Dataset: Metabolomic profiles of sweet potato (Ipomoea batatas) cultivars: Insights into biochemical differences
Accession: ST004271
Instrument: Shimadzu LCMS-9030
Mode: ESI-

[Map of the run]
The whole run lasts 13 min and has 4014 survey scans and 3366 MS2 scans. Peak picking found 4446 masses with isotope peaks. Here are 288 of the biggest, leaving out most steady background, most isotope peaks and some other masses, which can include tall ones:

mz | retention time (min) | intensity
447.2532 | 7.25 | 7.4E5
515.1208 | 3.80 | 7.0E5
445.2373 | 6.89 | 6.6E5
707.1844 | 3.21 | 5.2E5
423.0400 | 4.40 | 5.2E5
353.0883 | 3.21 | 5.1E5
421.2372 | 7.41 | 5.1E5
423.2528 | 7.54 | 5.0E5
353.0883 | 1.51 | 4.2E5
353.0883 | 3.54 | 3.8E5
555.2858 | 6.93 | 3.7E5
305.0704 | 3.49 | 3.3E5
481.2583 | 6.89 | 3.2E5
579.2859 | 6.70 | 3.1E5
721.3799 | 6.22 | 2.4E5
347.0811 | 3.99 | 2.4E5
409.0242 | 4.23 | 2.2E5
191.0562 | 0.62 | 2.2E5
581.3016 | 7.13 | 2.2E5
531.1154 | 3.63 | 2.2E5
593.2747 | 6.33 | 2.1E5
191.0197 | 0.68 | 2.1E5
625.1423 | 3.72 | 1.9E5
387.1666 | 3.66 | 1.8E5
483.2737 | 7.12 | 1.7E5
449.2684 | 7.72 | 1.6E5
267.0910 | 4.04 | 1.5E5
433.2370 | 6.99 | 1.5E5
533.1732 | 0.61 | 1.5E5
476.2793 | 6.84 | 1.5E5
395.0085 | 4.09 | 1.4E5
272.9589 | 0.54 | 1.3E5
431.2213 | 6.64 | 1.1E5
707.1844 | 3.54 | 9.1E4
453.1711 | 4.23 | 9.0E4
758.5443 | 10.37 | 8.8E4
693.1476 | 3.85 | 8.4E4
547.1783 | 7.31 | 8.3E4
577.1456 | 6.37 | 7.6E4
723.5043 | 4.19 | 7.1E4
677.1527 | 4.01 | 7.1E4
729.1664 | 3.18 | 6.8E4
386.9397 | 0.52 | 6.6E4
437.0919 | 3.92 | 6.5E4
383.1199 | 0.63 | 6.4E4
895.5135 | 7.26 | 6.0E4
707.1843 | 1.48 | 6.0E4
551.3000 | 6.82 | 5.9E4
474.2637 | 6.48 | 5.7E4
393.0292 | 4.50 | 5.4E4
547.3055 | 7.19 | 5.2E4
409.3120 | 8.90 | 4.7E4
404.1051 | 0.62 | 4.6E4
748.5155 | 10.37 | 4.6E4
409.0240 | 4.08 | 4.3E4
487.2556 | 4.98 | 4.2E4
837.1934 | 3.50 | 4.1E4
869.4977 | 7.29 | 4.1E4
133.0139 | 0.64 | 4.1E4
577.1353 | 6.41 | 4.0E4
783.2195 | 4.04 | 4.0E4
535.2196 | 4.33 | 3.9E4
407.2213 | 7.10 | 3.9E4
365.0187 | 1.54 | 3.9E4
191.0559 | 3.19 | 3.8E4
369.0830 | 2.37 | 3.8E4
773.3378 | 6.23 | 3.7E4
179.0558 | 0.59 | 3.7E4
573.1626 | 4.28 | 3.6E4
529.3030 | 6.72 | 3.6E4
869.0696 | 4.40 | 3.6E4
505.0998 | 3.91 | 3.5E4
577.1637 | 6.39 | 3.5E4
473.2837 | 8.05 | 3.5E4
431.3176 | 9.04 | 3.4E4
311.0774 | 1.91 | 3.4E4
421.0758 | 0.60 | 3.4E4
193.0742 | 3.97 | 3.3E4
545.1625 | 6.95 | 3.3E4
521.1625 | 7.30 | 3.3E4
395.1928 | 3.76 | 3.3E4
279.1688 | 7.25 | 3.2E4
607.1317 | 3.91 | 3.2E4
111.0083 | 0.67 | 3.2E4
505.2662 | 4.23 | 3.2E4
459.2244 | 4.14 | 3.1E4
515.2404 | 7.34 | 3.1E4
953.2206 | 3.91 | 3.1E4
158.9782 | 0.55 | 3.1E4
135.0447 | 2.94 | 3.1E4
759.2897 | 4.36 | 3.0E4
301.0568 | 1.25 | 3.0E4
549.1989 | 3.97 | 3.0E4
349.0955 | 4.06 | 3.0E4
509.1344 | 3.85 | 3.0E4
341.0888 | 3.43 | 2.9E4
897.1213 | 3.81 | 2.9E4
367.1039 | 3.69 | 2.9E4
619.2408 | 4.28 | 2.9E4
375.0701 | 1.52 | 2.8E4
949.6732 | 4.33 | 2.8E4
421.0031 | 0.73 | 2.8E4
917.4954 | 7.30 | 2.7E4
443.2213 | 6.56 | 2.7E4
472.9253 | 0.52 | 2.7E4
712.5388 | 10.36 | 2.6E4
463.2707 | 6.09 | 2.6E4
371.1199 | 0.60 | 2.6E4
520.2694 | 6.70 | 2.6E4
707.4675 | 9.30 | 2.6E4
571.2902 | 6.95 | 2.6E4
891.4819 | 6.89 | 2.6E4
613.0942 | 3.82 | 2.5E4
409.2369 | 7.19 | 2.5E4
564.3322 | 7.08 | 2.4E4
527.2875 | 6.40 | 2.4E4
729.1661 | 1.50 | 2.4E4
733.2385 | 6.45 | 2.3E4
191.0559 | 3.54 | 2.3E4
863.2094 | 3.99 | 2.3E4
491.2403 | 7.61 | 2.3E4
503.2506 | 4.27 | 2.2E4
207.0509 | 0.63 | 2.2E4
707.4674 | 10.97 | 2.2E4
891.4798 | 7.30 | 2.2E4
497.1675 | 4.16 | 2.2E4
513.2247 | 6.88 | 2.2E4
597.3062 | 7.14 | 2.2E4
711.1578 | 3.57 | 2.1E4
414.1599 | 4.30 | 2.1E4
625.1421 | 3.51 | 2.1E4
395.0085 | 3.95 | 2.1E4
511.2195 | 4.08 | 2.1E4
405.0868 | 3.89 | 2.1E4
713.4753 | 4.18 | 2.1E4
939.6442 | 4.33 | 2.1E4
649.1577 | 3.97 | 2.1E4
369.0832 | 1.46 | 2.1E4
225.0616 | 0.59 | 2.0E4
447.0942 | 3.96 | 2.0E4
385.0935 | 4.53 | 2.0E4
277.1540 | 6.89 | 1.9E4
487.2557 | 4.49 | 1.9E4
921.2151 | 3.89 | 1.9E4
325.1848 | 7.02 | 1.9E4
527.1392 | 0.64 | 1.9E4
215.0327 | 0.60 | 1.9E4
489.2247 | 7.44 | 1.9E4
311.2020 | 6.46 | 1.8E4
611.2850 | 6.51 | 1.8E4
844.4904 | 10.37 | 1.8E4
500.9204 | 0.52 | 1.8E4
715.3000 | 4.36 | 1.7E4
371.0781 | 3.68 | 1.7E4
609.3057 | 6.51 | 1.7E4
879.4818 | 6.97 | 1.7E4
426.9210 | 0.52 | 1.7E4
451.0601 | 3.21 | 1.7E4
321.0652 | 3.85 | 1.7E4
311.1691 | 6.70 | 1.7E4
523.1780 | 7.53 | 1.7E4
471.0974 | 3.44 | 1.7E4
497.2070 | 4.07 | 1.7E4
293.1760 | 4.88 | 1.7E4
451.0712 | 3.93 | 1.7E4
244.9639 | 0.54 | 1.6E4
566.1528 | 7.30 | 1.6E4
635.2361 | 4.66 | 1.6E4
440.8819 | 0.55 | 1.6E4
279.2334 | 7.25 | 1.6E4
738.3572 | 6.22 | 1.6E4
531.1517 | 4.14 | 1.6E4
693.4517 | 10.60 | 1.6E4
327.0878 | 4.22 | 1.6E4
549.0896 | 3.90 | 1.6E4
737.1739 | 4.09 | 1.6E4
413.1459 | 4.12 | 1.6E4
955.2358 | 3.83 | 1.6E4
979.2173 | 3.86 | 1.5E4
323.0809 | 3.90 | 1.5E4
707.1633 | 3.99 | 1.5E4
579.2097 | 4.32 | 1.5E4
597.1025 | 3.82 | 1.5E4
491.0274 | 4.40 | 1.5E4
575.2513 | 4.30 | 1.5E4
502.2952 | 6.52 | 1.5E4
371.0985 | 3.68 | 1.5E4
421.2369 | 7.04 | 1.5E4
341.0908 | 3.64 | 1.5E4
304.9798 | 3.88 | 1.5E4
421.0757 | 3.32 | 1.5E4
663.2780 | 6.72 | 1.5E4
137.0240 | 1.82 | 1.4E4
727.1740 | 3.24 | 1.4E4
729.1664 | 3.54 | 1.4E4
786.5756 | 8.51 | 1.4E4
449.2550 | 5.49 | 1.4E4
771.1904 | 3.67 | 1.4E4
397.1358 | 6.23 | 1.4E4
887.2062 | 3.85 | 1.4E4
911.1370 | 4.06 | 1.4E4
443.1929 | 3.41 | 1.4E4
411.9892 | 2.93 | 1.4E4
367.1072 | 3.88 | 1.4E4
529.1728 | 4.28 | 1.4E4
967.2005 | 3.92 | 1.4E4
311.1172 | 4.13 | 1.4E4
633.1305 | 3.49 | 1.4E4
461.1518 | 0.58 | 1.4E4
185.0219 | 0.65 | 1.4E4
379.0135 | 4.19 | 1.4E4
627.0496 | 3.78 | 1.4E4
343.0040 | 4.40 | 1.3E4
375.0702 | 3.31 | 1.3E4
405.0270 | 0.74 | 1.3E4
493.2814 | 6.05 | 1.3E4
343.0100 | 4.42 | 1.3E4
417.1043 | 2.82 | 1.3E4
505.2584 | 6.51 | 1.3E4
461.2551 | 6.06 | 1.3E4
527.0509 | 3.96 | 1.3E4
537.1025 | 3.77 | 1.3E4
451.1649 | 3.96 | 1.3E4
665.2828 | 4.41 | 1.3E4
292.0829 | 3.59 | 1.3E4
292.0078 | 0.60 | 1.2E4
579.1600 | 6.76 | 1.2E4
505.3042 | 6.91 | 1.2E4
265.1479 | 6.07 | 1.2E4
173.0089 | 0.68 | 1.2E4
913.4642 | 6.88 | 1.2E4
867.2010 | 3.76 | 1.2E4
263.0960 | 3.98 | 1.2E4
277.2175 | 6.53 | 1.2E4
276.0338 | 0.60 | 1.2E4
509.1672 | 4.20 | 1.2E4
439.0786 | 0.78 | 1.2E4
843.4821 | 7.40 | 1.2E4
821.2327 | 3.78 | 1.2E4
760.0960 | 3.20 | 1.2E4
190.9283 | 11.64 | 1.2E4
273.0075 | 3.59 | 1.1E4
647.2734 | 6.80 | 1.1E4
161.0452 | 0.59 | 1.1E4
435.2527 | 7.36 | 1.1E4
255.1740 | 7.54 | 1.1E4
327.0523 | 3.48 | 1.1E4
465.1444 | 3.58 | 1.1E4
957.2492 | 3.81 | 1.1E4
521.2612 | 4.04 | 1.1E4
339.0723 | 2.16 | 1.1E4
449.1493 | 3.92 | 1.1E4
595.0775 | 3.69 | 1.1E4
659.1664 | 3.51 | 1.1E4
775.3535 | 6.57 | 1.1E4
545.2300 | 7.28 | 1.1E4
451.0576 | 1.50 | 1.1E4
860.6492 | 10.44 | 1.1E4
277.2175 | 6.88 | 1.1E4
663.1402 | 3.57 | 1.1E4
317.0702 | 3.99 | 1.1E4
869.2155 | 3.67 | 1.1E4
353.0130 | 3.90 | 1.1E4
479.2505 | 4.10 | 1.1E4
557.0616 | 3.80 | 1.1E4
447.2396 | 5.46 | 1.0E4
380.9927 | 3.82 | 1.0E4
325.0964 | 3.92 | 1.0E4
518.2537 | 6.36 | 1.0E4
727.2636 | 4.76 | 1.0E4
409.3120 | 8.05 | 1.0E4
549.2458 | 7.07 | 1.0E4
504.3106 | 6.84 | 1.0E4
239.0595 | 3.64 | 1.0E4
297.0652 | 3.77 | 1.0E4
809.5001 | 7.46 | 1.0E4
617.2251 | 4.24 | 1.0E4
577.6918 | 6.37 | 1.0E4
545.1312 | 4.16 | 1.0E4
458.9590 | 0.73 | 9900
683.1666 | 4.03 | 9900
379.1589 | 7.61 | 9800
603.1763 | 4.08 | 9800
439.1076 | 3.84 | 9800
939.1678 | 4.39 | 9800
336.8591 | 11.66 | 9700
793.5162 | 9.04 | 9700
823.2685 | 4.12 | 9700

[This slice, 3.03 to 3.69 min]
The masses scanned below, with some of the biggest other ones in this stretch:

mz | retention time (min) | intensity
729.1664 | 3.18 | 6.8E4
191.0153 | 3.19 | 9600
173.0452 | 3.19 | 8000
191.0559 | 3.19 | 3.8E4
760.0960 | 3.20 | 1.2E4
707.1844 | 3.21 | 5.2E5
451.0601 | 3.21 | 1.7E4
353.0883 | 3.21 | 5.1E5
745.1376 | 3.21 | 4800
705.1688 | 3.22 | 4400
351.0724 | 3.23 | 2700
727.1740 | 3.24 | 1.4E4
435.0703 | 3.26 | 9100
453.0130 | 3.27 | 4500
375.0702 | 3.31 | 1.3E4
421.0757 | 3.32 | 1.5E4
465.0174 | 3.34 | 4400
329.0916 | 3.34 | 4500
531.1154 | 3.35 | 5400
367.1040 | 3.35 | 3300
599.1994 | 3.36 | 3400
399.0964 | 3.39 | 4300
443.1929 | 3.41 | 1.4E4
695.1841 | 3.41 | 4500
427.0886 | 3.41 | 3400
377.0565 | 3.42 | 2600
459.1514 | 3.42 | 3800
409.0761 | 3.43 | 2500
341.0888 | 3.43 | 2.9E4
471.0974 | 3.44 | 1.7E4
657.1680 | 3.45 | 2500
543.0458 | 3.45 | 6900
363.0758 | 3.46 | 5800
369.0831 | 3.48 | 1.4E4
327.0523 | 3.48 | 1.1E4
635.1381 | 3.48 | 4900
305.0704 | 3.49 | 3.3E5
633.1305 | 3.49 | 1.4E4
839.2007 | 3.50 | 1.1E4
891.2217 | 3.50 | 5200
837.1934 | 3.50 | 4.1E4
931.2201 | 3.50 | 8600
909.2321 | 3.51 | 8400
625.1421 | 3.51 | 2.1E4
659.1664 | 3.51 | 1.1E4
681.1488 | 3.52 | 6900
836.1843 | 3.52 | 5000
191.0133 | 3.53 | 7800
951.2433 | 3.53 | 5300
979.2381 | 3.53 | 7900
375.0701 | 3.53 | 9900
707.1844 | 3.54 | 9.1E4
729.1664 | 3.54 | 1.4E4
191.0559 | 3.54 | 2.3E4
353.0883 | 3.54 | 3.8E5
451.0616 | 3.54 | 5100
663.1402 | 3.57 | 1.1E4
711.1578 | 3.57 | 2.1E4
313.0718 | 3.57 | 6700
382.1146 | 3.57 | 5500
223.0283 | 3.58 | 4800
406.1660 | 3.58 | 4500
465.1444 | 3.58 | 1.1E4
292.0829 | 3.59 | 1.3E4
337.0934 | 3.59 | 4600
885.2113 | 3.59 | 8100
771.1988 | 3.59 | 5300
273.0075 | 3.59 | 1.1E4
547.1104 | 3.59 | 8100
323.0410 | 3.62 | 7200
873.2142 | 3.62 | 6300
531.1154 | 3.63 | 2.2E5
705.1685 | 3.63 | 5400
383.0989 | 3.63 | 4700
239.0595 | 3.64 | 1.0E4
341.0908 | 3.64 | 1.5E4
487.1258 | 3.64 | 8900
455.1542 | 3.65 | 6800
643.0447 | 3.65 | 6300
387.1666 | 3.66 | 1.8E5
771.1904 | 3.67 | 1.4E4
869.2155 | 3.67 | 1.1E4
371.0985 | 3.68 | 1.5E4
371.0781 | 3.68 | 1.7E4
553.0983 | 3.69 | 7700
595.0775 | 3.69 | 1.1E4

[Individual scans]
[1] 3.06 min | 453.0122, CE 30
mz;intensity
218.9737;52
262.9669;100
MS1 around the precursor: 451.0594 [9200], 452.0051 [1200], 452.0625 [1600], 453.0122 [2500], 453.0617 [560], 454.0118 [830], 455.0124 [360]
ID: Likely inorganic or metal-containing ion. (p = 0.80)

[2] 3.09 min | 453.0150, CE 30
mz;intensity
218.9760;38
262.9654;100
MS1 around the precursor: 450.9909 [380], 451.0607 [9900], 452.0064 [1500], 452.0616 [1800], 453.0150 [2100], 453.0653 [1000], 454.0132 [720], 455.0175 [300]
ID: Likely inorganic or metal-containing ion. (p = 0.80)

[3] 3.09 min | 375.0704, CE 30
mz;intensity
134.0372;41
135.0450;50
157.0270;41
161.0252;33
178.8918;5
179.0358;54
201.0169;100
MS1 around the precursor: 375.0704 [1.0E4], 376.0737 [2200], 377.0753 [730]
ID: Likely Chlorogenic Acid, O=C(C=Cc1ccc(O)c(O)c1)OC1CC(O)(C(=O)O)CC(O)C1O (C16H18O9, [M+Na-2H]-). This ion alone may not settle the call. (p = 0.80).
Annotated peaks:
134.0372: C8H6O2-•
135.0450: C8H7O2- (*C=Cc1ccc(O)c(O)c1)
157.0270: C8H6NaO2-
201.0169: C9H6NaO4-

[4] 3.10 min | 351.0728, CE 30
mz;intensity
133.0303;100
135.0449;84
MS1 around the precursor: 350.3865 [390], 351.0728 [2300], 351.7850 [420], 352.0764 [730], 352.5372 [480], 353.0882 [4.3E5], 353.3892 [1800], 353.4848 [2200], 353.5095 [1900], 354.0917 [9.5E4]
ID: Tentatively Chlorogenoquinone (Not validated), O=C(C=CC1=CC(=O)C(=O)C=C1)OC1CC(O)(C(=O)O)CC(O)C1O or a related isomer (C16H16O9, [M-H]-). This scan alone may not settle the call. (p = 0.67).
Structure candidates for C16H16O9 [M-H]-, most likely first:
Chlorogenoquinone (Not validated), O=C(C=CC1=CC(=O)C(=O)C=C1)OC1CC(O)(C(=O)O)CC(O)C1O (0.39)
other (0.61)
Annotated peaks:
133.0303: C8H5O2-
135.0449: C8H7O2-

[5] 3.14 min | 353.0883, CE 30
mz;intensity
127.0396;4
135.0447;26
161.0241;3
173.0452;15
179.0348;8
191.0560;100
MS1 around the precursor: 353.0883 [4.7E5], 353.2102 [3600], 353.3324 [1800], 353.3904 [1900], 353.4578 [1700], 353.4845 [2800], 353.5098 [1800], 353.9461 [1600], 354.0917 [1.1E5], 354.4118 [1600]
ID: Appears at about the same time as scan 3, and the two masses fit one molecule, C16H18O9, as [M+Na-2H]- there and [M-H]- here. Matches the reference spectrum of Chlorogenic Acid. Formula C16H18O9, ion [M-H]-, structure C1(O)(C(=O)O)CC(O)C(O)C(OC(=O)C=Cc2ccc(O)c(O)c2)C1. Stereochemistry is not determined.
Annotated peaks:
127.0396: C6H7O3-
135.0447: C8H7O2- (*C=Cc1ccc(O)c(O)c1)
161.0241: C9H5O3- (*C(=O)C=Cc1ccc(O)c(O)c1)
173.0452: C7H9O5- (*C1CC(O)(C(=O)O)CC(O)C1O)
191.0560: C7H11O6- quinate

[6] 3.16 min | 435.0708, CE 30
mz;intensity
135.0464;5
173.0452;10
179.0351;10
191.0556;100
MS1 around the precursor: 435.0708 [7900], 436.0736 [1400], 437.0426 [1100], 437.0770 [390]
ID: Tentative composition C17H20ClO11-. This ion alone may not settle the call. (p = 0.66).
Annotated peaks:
173.0452: C7H9O5-
179.0351: C9H7O4-
191.0556: C7H11O6-

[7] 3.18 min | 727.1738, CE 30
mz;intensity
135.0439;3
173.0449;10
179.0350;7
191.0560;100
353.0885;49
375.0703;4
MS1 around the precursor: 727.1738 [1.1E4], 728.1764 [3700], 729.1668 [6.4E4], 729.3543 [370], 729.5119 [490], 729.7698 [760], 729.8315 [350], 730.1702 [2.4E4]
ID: Level 4: C31H36O20 | [M-H]-.
Annotated peaks:
173.0449: C7H9O5-
179.0350: C9H7O4-
191.0560: C7H11O6-
353.0885: C16H17O9-

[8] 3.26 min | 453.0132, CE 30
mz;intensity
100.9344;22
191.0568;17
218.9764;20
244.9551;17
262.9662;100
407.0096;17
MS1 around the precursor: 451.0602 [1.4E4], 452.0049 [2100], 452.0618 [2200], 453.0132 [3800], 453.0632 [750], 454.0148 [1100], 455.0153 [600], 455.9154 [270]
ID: Likely inorganic or metal-containing ion. (p = 0.80)

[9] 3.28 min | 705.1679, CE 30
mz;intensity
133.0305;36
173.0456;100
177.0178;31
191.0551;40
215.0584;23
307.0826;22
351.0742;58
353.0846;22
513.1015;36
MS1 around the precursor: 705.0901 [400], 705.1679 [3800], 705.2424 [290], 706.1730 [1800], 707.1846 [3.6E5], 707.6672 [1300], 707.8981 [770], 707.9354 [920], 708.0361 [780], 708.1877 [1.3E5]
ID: Precursor ion composition C30H35F2O15S-; no structure assigned.
Annotated peaks:
133.0305: C5H6FO3-
177.0178: C10H6FS-
215.0584: C6H15O6S-
513.1015: C23H23F2O9S-

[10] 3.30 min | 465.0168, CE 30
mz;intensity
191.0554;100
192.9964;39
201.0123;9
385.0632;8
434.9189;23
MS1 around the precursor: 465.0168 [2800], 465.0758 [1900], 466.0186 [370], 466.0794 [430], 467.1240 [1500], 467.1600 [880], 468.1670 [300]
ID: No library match. Ranked ion formulas (unconfirmed): C11H19N2O12P2S-, score 0.16.

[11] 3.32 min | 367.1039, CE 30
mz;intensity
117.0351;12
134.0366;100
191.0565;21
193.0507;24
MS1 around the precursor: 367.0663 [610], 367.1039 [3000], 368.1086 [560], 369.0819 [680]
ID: Likely 3-O-Feruloylquinic acid, COc1cc(C=CC(=O)OC2CC(O)(C(=O)O)CC(O)C2O)ccc1O or a close isomer (C17H20O9, [M-H]-). (p = 0.84).
Structure candidates for C17H20O9 [M-H]-, most likely first:
3-O-Feruloylquinic acid, COc1cc(C=CC(=O)OC2CC(O)(C(=O)O)CC(O)C2O)ccc1O (0.48)
Methyl chlorogenate, COC(=O)C1(O)CC(O)C(O)C(OC(=O)C=Cc2ccc(O)c(O)c2)C1 (0.17)
COc1cc(C=CC(=O)OC2CCC(O)(O)C(O)(C(=O)O)C2)ccc1O (0.09)
COc1cc(C=CC(=O)OC2CC(O)(OC=O)CC(O)C2O)ccc1O (0.05)
COc1ccc(C=CC(=O)OC2CC(O)(C(=O)O)CC(O)C2O)cc1O (0.04)
other (0.17)
Annotated peaks:
117.0351: C8H5O-
134.0366: C8H6O2-•
191.0565: C7H11O6-
193.0507: C10H9O4-

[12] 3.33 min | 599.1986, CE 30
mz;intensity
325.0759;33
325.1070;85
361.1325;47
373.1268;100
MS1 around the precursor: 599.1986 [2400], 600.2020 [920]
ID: Tentative composition C27H35O15-. This scan alone may not settle the call.

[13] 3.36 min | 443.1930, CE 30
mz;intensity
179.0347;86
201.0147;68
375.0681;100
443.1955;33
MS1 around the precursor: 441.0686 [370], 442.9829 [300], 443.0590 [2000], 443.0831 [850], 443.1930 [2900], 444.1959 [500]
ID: Ion formula C21H31O10-; adduct and structure open. This scan alone may not settle the call. Much of the strong signal is not assigned to this ion. The spectrum may be mixed.

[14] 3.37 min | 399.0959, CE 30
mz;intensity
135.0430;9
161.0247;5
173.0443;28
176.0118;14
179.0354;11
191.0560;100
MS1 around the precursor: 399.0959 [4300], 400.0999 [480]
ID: Tentative composition C17H19O11-. (p = 0.75).
Annotated peaks:
161.0247: C9H5O3-
179.0354: C9H7O4-
191.0560: C7H11O6-

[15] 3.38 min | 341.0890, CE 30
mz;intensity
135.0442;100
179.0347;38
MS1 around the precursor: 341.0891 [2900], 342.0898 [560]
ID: Likely Caffeic acid hexoside, O=C(C=Cc1ccc(O)c(O)c1)OC1OC(CO)C(O)C(O)C1O or a close isomer (C15H18O9, [M-H]-). (p = 0.81).
Structure candidates for C15H18O9 [M-H]-, most likely first:
Caffeic acid hexoside, O=C(C=Cc1ccc(O)c(O)c1)OC1OC(CO)C(O)C(O)C1O (0.13)
O=C(C=Cc1ccc(O)c(O)c1)OC1C(O)C(O)C(O)C(O)C1O (0.05)
O=CC(OC(=O)C=Cc1ccc(O)c(O)c1)C(O)C(O)C(O)CO (0.05)
Glucocaffeic acid, O=C(O)C=Cc1ccc(OC2OC(CO)C(O)C(O)C2O)c(O)c1 (0.04)
Caffeic acid 3-glucoside, O=C(O)C=Cc1ccc(O)c(OC2OC(CO)C(O)C(O)C2O)c1 (0.03)
other (0.70)
Annotated peaks:
135.0442: C8H7O2-
179.0347: C9H7O4-

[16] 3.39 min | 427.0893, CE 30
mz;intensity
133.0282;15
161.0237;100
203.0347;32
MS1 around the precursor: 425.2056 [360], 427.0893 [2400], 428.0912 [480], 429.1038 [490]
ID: Tentative composition C18H19O12-. (p = 0.68).
Structure candidates for C16H16O10 [M+CH3COO]-, most likely first:
O=C(O)c1cc2ccc(OC3OC(CO)C(O)C(O)C3O)cc2oc1=O (0.16)
other (0.84)
Annotated peaks:
161.0237: C9H5O3-
203.0347: C11H7O4-

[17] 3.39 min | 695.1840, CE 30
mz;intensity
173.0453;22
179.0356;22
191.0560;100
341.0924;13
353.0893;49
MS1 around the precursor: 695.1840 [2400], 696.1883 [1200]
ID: Ion C31H35O18-, likely [M-H]- of C31H36O18; structure open. (p = 0.78).
Annotated peaks:
173.0453: C7H9O5-
179.0356: C9H7O4-
191.0560: C7H11O6-

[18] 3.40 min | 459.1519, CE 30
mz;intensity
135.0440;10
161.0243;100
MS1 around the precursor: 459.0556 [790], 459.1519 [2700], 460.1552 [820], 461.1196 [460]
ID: Tentatively CC(O)(CO)C(O)COC1OC(COC(=O)C=Cc2ccc(O)c(O)c2)C(O)C(O)C1O or a related isomer (C20H28O12, [M-H]-). (p = 0.51). Likely class: Fatty Acyls. This scan alone may not settle the call.
Annotated peaks:
135.0440: C8H7O2-
161.0243: C9H5O3-

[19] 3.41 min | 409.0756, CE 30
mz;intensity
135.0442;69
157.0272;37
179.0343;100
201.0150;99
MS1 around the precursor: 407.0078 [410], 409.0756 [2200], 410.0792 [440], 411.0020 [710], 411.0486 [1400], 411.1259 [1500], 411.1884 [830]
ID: Comes out with scan 15, and the two masses fit one molecule, C15H18O9, as [M-H]- there and [M-H+HCOONa]- here. Likely Caffeic acid hexoside, O=C(C=Cc1ccc(O)c(O)c1)OC1OC(CO)C(O)C(O)C1O or a close isomer (C15H18O9, [M-H+HCOONa]-). This ion alone may not settle the call. (p = 0.73).
Annotated peaks:
135.0442: C8H7O2-
157.0272: C8H6NaO2-
179.0343: C9H7O4-

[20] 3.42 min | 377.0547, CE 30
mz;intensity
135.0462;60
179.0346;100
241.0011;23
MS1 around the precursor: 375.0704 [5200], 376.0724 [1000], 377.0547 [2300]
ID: Ion formula C14H17O10S-; adduct and structure open. (p = 0.98).
Annotated peaks:
179.0346: C9H7O4-
241.0011: C6H9O8S-

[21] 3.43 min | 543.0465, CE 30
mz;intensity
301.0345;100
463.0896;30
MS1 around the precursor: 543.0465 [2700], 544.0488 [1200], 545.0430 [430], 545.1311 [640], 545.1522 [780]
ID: Ion C21H19O15S-, likely [M-H]- of C21H20O15S; structure open. (p = 0.99).
Annotated peaks:
301.0345: C15H9O7-
463.0896: C21H19O12- (SO3 lost)

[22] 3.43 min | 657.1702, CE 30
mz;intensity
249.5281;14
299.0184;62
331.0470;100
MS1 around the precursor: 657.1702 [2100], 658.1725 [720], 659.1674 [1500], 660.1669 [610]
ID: Ion C28H33O18-, likely [M+HCOO]- of C27H32O16; structure open. This ion alone may not settle the call. (p = 0.77).
Annotated peaks:
331.0470: C16H11O8-

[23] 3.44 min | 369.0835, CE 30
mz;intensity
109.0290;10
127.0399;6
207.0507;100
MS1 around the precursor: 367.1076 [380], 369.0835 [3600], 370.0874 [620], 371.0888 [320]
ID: Ion C16H17O10-, likely [M-H]- of C16H18O10; structure open. (p = 1.00).
Structure candidates for C16H18O10 [M-H]-, most likely first:
O=C(C=Cc1ccc(O)c(O)c1)OC1CC(O)(C(=O)O)C(O)C(O)C1O (0.12)
O=C(C=Cc1ccc(O)c(O)c1)OC1C(O)C(O)CC(O)(C(=O)O)C1O (in silico) (0.06)
other (0.82)
Annotated peaks:
109.0290: C6H5O2-
127.0399: C6H7O3-
207.0507: C7H11O7-

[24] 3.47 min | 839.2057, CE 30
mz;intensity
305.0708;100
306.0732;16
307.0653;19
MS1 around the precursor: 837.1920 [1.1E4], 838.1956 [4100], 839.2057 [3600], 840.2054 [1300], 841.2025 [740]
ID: Tentative composition C34H44ClO22-. This ion alone may not settle the call. (p = 0.61).
Annotated peaks:
305.0708: C8H17O12-
307.0653: C11H15O10-

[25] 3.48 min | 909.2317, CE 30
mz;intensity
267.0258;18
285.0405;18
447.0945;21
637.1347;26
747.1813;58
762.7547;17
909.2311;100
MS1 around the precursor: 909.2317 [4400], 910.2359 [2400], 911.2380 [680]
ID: Ion C40H45O24-, likely [M-H]- of C40H46O24; structure open.

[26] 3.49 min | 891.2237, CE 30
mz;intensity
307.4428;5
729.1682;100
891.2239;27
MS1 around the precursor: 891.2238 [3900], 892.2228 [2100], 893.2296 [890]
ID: Tentative composition C40H43O23-. This ion alone may not settle the call. (p = 0.74).
Annotated peaks:
729.1682: C34H33O18-
891.2239: C40H43O23- precursor

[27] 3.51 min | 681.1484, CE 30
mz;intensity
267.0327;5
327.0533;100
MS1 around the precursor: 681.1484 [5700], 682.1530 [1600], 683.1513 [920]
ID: Tentative composition C33H29O16-. This scan alone may not settle the call.

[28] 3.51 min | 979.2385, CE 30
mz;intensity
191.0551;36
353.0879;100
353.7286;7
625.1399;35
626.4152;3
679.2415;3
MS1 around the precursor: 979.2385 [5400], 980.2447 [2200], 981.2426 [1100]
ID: Tentative composition C43H47O26-. (p = 0.64).
Annotated peaks:
191.0551: C7H11O6-
353.0879: C16H17O9-
625.1399: C27H29O17-

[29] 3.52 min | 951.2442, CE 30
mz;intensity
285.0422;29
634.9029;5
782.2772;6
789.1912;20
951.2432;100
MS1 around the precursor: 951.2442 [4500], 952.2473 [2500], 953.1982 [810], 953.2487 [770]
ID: Tentative composition C42H47O25-. This ion alone may not settle the call.

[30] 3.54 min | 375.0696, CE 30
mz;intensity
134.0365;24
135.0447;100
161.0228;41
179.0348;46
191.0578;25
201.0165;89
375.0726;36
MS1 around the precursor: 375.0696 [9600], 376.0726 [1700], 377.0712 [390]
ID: Likely Chlorogenic Acid, O=C(C=Cc1ccc(O)c(O)c1)OC1CC(O)(C(=O)O)CC(O)C1O (C16H18O9, [M+Na-2H]-). This ion alone may not settle the call. (p = 0.80).
Annotated peaks:
134.0365: C8H6O2-•
135.0447: C8H7O2- (*C=Cc1ccc(O)c(O)c1)
179.0348: C9H7O4- caffeate
201.0165: C9H6NaO4-
375.0726: C16H16NaO9- precursor

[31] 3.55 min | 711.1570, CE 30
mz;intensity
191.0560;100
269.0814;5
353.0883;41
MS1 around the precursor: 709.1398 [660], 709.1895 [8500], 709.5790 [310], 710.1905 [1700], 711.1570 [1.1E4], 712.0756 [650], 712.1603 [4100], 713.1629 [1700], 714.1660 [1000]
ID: Ion C34H31O17-, likely [M-H]- of C34H32O17; structure open. (p = 0.71).
Annotated peaks:
191.0560: C7H11O6-
269.0814: C16H13O4-
353.0883: C16H17O9-

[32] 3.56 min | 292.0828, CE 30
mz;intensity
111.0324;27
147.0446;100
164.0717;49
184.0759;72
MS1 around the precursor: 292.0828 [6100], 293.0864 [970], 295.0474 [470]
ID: Ion C14H14NO6-, likely [M-H]- of C14H15NO6; structure open. (p = 0.73). Likely class: Carboxylic acids and derivatives.
Structure candidates for C14H15NO6 [M-H]-, most likely first:
O=C(CCC(=O)C(=O)O)NC(Cc1ccccc1)C(=O)O (in silico) (0.09)
O=C(O)CCC(=O)C(=O)NC(Cc1ccccc1)C(=O)O (in silico) (0.07)
other (0.84)
Annotated peaks:
111.0324: C5H5NO2-•
147.0446: C9H7O2-
164.0717: C9H10NO2-
184.0759: C12H10NO-

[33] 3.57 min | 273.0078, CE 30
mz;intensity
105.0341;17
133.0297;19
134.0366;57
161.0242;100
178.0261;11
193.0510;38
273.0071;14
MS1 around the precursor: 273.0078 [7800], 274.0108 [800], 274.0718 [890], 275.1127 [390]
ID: Tentatively methyl 3-(4-hydroxy-3-sulfooxyphenyl)prop-2-enoate, COC(=O)C=Cc1ccc(O)c(OS(=O)(=O)O)c1 or a related isomer (C10H10O7S, [M-H]-). (p = 0.51). Likely class: Cinnamic acids and derivatives.
Structure candidates for C10H10O7S [M-H]-, most likely first:
methyl 3-(4-hydroxy-3-sulfooxyphenyl)prop-2-enoate, COC(=O)C=Cc1ccc(O)c(OS(=O)(=O)O)c1 (0.08)
methyl 3-(3-hydroxy-4-sulfooxyphenyl)prop-2-enoate, COC(=O)C=Cc1ccc(OS(=O)(=O)O)c(O)c1 (0.06)
other (0.86)
Annotated peaks:
105.0341: C7H5O-
133.0297: C8H5O2-
134.0366: C8H6O2-•
161.0242: C9H5O3-
178.0261: C9H6O4-•
193.0510: C10H9O4- (SO3 lost)
273.0071: C10H9O7S- precursor

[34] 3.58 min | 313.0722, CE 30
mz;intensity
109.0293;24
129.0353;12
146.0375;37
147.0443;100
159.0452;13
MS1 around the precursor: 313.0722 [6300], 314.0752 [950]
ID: Ion formula C17H13O6-; adduct and structure open. (p = 1.00).
Annotated peaks:
109.0293: C6H5O2-
129.0353: C9H5O-
146.0375: C9H6O2-•
147.0443: C9H7O2-
159.0452: C10H7O2-

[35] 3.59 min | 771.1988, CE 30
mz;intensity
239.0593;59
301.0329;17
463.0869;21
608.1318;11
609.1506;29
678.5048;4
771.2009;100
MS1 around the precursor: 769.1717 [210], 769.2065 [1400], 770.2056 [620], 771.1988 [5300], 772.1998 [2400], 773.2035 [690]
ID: Ion formula C33H39O21-; adduct and structure open. This scan alone may not settle the call.

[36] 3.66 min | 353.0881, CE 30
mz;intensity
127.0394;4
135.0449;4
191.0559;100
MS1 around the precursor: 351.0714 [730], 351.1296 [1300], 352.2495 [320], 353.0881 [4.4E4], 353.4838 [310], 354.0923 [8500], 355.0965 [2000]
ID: Elutes with scan 30, and together they fit one molecule, C16H18O9, as [M+Na-2H]- there and [M-H]- here. Putatively Chlorogenic Acid (C16H18O9, [M-H]-): O=C(C=Cc1ccc(O)c(O)c1)OC1CC(O)(C(=O)O)CC(O)C1O.
Annotated peaks:
127.0394: C6H7O3-
135.0449: C8H7O2- (*C=Cc1ccc(O)c(O)c1)
191.0559: C7H11O6- quinate

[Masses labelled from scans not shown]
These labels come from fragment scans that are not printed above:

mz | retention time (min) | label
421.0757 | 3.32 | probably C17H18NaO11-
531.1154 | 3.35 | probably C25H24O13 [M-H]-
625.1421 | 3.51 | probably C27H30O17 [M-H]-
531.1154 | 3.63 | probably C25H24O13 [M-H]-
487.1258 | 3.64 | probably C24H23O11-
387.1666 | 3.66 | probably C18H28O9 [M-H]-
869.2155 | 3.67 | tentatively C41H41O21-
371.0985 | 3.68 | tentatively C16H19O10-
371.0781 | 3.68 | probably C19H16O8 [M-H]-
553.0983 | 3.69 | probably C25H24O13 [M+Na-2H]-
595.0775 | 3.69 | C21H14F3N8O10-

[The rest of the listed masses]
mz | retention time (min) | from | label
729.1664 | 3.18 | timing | probably [2M+Na-2H]- of the molecule that gives 353.0883 (putatively Chlorogenic Acid)
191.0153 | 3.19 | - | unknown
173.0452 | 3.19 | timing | probably an in-source fragment of the molecule that gives 353.0883 (putatively Chlorogenic Acid)
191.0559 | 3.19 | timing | probably an in-source fragment of the molecule that gives 353.0883 (putatively Chlorogenic Acid)
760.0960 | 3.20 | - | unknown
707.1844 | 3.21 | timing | probably [2M-H]- of the molecule that gives 353.0883 (putatively Chlorogenic Acid)
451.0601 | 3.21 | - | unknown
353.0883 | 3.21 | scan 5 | putatively Chlorogenic Acid, C16H18O9 [M-H]-
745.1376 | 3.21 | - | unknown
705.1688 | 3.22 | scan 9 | C30H35F2O15S-
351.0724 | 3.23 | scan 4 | tentatively Chlorogenoquinone (Not validated) or an isomer, C16H16O9 [M-H]-
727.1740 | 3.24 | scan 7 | probably C31H36O20 [M-H]-
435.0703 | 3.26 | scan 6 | tentatively C17H20ClO11-
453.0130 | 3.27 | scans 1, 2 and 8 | probably an inorganic or metal-containing ion
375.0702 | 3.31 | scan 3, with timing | probably [M+Na-2H]- of the molecule that gives 353.0883 (putatively Chlorogenic Acid)
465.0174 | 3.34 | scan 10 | unknown
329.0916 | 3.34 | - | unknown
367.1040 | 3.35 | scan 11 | likely 3-O-Feruloylquinic acid or an isomer, C17H20O9 [M-H]-
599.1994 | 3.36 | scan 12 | tentatively C27H35O15-
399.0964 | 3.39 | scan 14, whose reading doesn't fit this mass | unknown
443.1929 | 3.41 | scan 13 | probably C21H31O10- (the spectrum may be mixed)
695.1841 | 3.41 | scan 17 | probably C31H36O18 [M-H]-
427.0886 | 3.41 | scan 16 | tentatively C18H19O12-
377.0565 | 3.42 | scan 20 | C14H17O10S-
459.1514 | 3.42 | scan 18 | tentatively CC(O)(CO)C(O)COC1OC(COC(=O)C=Cc2ccc(O)c(O)c2)C(O)C(O)C1O or an isomer, C20H28O12 [M-H]-
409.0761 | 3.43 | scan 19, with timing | probably [M-H+HCOONa]- of the molecule that gives 341.0888 (likely Caffeic acid hexoside or an isomer)
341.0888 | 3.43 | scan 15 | likely Caffeic acid hexoside or an isomer, C15H18O9 [M-H]-
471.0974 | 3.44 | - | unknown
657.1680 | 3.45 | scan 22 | probably C27H32O16 [M+HCOO]-
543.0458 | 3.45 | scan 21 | probably C21H20O15S [M-H]-
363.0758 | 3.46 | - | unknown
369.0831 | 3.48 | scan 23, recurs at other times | probably C16H18O10 [M-H]- (perhaps background, or a peak's tail)
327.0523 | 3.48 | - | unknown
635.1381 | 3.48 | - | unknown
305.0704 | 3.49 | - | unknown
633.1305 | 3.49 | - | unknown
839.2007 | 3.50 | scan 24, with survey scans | probably an isotope peak of 837.1934, and not the ion that its scan alone suggests
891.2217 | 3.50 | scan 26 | tentatively C40H43O23-
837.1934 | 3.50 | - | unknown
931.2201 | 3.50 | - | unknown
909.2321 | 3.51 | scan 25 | probably C40H46O24 [M-H]-
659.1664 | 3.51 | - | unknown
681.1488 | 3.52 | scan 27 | tentatively C33H29O16-
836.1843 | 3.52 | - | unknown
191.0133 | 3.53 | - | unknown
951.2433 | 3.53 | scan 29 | tentatively C42H47O25-
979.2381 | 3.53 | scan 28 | tentatively C43H47O26-
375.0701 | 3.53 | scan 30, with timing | probably [M+Na-2H]- of the molecule that gives 353.0883 (putatively Chlorogenic Acid)
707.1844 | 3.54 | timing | probably [2M-H]- of the molecule that gives 353.0883 (putatively Chlorogenic Acid)
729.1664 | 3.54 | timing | probably [2M+Na-2H]- of the molecule that gives 353.0883 (putatively Chlorogenic Acid)
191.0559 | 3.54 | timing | probably an in-source fragment of the molecule that gives 353.0883 (putatively Chlorogenic Acid)
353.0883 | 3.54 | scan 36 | putatively Chlorogenic Acid, C16H18O9 [M-H]-
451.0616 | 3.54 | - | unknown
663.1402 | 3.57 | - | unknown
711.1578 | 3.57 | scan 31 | probably C34H32O17 [M-H]-
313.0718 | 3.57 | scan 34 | C17H13O6-
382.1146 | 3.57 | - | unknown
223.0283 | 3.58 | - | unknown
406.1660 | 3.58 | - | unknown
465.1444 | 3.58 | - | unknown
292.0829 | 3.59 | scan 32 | probably C14H15NO6 [M-H]-
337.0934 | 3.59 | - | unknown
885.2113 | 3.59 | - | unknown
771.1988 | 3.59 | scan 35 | probably C33H39O21-
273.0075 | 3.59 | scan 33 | tentatively methyl 3-(4-hydroxy-3-sulfooxyphenyl)prop-2-enoate or an isomer, C10H10O7S [M-H]-
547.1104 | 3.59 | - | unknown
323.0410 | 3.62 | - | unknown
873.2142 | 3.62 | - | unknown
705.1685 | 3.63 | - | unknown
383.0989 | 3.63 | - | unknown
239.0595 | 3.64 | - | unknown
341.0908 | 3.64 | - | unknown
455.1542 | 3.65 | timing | probably [M-H+HCOONa]- of the molecule that gives 387.1666 (C18H28O9)
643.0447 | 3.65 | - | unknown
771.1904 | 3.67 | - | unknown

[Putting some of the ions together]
- At 3.21 min, 6 masses probably come from one molecule, putatively Chlorogenic Acid (C16H18O9): 353.0883 [M-H]-, 375.0702 [M+Na-2H]-, 707.1844 [2M-H]-, 729.1664 [2M+Na-2H]-, 173.0452 fragment and 191.0559 fragment.
- At 3.43 min, 2 masses probably come from one molecule, likely Caffeic acid hexoside or an isomer (C15H18O9): 341.0888 [M-H]- and 409.0761 [M-H+HCOONa]-.
- At 3.54 min, 5 masses probably come from one molecule, putatively Chlorogenic Acid (C16H18O9): 353.0883 [M-H]-, 375.0701 [M+Na-2H]-, 707.1844 [2M-H]-, 729.1664 [2M+Na-2H]- and 191.0559 fragment.
- At 3.66 min, 2 masses probably come from one molecule, C18H28O9: 387.1666 [M-H]- and 455.1542 [M-H+HCOONa]-.